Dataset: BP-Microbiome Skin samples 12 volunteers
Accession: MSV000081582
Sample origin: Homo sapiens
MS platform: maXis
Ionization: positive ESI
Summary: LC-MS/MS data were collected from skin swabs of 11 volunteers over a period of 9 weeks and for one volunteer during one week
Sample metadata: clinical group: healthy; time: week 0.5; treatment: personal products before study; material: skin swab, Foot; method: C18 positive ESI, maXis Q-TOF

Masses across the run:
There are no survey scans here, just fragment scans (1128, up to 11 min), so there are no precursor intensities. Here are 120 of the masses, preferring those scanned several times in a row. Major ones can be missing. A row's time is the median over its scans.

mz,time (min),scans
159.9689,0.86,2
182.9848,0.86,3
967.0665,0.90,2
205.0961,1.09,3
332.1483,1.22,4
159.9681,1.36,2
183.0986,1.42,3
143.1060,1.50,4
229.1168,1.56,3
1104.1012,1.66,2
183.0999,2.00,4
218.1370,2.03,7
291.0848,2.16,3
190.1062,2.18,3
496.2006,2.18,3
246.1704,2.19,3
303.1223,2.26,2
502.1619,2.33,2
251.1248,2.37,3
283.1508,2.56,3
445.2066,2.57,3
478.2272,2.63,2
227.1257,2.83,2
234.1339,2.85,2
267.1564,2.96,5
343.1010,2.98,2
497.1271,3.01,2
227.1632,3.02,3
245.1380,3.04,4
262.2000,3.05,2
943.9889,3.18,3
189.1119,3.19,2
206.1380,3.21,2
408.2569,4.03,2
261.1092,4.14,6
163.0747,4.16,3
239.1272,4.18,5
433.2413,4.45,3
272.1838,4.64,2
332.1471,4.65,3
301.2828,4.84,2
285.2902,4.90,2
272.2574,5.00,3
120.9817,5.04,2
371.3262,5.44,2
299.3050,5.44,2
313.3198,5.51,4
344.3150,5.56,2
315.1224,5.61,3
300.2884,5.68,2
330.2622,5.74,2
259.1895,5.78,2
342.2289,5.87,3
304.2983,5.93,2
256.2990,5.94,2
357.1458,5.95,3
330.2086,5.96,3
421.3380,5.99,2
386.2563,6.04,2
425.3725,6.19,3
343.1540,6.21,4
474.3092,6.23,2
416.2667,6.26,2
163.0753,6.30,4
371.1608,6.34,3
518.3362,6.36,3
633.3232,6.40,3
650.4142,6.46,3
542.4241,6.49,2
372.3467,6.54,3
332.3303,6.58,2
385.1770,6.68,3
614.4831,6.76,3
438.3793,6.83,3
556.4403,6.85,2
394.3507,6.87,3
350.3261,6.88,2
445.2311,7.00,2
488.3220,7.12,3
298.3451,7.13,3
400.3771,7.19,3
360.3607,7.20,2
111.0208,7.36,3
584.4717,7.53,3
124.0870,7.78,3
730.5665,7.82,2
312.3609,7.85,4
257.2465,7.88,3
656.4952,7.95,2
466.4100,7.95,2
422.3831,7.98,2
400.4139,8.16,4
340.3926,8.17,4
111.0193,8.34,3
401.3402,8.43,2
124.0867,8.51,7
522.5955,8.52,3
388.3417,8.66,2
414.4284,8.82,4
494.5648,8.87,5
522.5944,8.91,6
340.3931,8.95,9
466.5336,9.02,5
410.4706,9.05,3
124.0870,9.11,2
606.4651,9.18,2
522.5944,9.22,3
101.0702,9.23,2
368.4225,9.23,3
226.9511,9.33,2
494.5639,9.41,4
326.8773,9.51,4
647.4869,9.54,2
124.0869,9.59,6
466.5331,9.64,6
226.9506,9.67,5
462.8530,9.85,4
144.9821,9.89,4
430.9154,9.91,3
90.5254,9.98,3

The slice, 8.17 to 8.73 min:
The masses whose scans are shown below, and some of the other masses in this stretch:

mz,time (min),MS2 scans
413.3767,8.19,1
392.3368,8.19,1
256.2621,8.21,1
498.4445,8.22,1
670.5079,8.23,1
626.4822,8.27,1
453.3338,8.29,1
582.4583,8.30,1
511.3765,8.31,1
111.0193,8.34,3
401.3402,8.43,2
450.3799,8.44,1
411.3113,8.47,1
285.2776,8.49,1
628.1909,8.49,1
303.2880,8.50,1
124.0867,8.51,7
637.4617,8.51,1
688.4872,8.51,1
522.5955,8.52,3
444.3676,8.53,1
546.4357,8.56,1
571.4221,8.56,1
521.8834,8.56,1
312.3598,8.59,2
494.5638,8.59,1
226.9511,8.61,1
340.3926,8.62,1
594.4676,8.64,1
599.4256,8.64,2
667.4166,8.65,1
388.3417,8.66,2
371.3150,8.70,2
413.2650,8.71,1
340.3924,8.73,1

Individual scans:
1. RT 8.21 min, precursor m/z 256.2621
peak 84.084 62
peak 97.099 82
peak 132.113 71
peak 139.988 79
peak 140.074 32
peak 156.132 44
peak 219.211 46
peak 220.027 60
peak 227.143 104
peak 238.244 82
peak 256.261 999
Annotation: Ion formula probably C16H34NO+. This scan alone may not settle the call.

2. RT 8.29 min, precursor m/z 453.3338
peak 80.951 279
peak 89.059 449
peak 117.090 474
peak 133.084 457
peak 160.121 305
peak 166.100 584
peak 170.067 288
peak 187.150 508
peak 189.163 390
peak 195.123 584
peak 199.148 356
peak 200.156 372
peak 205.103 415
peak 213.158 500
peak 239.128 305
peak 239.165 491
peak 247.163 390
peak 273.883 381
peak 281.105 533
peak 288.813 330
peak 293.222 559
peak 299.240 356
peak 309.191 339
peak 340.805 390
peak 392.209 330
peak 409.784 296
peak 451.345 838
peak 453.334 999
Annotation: Ion formula probably C28H46NaO3+. This ion alone may not settle the call.

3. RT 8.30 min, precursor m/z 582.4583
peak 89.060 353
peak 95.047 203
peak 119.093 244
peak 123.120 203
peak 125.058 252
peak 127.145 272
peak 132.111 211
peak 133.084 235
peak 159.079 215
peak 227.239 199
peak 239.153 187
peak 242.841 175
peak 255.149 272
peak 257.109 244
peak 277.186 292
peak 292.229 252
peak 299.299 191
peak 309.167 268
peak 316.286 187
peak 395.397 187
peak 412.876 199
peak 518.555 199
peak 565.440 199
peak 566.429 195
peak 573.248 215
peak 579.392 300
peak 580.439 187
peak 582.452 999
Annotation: Ion formula probably C30H64NO9+. The call may need more than this one scan.

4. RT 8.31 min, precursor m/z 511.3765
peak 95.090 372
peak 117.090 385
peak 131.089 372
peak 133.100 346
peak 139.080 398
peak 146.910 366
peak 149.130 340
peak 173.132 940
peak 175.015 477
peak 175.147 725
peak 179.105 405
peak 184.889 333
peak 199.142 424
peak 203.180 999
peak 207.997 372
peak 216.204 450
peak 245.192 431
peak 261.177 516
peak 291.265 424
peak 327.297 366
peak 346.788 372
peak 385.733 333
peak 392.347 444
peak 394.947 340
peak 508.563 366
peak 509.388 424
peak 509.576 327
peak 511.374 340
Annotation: Ion formula probably C33H51O4+. Some main peaks are unassigned, so the spectrum may be mixed.

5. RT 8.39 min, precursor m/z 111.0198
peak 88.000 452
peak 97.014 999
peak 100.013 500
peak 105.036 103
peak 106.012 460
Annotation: Ion formula probably C2H8O3P+. This scan alone may not settle the call. Some main peaks are unassigned, so the spectrum may be mixed.

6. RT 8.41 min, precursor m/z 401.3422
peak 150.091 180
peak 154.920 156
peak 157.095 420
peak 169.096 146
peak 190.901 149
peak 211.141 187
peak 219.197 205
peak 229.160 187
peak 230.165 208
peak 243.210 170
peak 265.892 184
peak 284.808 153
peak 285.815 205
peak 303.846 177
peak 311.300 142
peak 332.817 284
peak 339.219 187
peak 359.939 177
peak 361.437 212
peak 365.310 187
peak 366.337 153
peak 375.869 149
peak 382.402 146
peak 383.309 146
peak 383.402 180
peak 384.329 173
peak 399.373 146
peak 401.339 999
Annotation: Ion formula probably C27H45O2+. Some main peaks are unassigned, so the spectrum may be mixed.

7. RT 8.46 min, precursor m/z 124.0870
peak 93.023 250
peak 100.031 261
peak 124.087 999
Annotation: Ion formula probably C6H10N3+. This scan alone may not settle the call.

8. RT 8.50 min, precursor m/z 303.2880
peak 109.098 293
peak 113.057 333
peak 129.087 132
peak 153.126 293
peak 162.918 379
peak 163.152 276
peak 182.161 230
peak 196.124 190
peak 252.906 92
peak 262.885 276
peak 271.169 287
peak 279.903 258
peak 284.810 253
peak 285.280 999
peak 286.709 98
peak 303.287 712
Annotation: Ion formula probably C18H39O3+. This ion alone may not settle the call. Some main peaks are unassigned, so the spectrum may be mixed.

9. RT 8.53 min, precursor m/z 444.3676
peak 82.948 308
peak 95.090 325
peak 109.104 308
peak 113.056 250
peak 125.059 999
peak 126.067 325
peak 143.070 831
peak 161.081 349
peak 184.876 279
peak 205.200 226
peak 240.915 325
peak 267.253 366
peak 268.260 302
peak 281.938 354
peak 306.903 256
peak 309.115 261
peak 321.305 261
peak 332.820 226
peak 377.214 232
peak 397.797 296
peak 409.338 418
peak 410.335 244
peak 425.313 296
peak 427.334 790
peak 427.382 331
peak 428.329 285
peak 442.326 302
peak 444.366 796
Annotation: Ion formula probably C25H50NO5+. This scan alone may not settle the call. Some main peaks are unassigned, so the spectrum may be mixed.

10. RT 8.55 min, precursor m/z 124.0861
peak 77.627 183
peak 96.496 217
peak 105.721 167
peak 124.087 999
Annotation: Composition C6H10N3+; not identified further. This scan alone may not settle the call.

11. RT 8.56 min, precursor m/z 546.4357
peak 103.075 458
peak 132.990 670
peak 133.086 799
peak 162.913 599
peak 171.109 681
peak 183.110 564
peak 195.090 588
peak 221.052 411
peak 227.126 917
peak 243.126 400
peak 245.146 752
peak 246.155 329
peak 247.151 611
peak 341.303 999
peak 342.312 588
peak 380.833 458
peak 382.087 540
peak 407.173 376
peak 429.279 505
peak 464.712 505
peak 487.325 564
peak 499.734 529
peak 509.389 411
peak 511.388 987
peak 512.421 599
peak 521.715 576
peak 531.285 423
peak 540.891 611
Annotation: Ion formula probably C30H60NO7+. Some main peaks are unassigned, so the spectrum may be mixed.

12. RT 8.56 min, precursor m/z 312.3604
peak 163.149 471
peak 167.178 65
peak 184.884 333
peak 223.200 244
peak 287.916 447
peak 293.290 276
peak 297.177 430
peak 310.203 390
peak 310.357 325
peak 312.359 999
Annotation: Formula: undetermined. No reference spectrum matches.

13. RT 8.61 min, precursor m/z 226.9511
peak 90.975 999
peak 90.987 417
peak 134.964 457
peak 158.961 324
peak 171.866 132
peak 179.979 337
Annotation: Likely salt cluster ion. This scan alone may not settle the call.

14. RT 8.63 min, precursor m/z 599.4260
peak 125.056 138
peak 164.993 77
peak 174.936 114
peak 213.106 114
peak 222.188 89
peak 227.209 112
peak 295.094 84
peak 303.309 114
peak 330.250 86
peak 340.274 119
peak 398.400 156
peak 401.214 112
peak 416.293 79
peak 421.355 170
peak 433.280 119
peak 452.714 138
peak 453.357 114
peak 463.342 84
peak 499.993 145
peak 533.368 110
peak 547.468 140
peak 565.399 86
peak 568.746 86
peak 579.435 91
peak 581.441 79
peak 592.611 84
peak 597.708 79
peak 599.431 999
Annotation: Ion formula probably C35H60NaO6+. This ion alone may not settle the call.

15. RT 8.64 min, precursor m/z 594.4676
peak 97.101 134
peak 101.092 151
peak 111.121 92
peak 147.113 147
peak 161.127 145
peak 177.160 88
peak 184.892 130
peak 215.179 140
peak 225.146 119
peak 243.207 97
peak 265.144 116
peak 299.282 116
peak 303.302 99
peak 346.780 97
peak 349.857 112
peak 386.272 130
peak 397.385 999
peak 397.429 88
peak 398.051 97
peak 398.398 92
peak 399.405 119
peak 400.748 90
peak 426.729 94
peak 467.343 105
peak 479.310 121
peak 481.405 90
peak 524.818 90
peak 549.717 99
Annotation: Tentatively Daucosterol, CCC(CCC(C)C1CCC2C3CC=C4CC(OC5OC(CO)C(O)C(O)C5O)CCC4(C)C3CCC12C)C(C)C or a related isomer (C35H60O6, [M+NH4]+). This scan alone may not settle the call.
Fragment ions:
481.405 C33H53O2+
398.398 C25H52NO2+ (C10H12O4 lost)
397.385 C29H49+ (C6H15NO6 lost)
303.302 C22H39+
265.144 C15H21O4+
225.146 C13H21O3+
215.179 C16H23+
97.101 C7H13+

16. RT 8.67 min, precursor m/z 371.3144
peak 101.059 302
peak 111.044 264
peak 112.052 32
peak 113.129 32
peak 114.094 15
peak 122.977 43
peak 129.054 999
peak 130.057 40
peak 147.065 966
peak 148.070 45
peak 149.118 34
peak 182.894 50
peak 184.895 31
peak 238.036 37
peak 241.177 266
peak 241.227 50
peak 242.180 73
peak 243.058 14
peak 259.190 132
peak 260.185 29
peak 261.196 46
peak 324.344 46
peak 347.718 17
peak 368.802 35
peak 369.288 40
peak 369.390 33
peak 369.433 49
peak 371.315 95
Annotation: [M+H]+ of C22H42O4; best candidate, uncertain: Di(2-ethylhexyl) adipate, CCCCC(CC)COC(=O)CCCCC(=O)OCC(CC)CCCC.
Structure candidates for C22H42O4 [M+H]+, most likely first:
Di(2-ethylhexyl) adipate, CCCCC(CC)COC(=O)CCCCC(=O)OCC(CC)CCCC (0.69)
bis(2,2,4-trimethylpentyl) hexanedioate, CC(C)CC(C)(C)COC(=O)CCCCC(=O)OCC(C)(C)CC(C)C (0.05)
Dioctyl adipate, CCCCCCCCOC(=O)CCCCC(=O)OCCCCCCCC (0.04)
something else (0.22)
Fragment ions:
371.315 C22H43O4+ (precursor)
259.190 C14H27O4+ (C8H16 lost)
147.065 C6H11O4+
129.054 C6H9O3+
111.044 C6H7O2+
101.059 C5H9O2+

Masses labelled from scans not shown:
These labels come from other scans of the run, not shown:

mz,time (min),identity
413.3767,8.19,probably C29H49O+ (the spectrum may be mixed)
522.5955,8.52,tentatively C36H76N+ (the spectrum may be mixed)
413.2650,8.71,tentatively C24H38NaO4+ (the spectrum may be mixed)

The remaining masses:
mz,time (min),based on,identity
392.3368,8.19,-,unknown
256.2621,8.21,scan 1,tentatively C16H34NO+
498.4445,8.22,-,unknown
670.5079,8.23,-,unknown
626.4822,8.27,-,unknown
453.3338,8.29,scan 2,tentatively C28H46NaO3+
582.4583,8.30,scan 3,tentatively C30H64NO9+
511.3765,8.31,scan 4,tentatively C33H51O4+ (the spectrum may be mixed)
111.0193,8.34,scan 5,tentatively C2H8O3P+ (the spectrum may be mixed)
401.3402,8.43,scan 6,tentatively C27H45O2+ (the spectrum may be mixed)
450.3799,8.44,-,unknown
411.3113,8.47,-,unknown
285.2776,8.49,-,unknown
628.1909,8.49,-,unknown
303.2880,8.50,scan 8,tentatively C18H39O3+ (the spectrum may be mixed)
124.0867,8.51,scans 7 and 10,tentatively C6H10N3+
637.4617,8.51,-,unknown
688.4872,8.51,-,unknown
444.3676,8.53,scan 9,tentatively C25H50NO5+ (the spectrum may be mixed)
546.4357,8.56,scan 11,tentatively C30H60NO7+ (the spectrum may be mixed)
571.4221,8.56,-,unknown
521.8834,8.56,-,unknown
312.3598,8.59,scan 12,unknown
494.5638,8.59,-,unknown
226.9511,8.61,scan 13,probably a salt cluster ion
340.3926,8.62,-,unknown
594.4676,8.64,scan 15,"tentatively Daucosterol or an isomer, C35H60O6 [M+NH4]+"
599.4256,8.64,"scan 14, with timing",probably [M+Na]+ of the molecule that gives 594.4676 (tentatively Daucosterol or an isomer)
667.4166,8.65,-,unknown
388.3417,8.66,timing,"probably [M+NH4]+ of the molecule that gives 371.3150 (tentatively Di(2-ethylhexyl) adipate), usually a lab contaminant"
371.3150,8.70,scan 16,"tentatively Di(2-ethylhexyl) adipate, C22H42O4 [M+H]+, usually a lab contaminant"
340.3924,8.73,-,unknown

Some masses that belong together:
- At 8.64 min, 2 masses probably come from one molecule, tentatively Daucosterol or an isomer (C35H60O6): 594.4676 [M+NH4]+ and 599.4256 [M+Na]+.
- At 8.70 min, 2 masses probably come from one molecule, tentatively Di(2-ethylhexyl) adipate (C22H42O4), usually a lab contaminant: 371.3150 [M+H]+ and 388.3417 [M+NH4]+.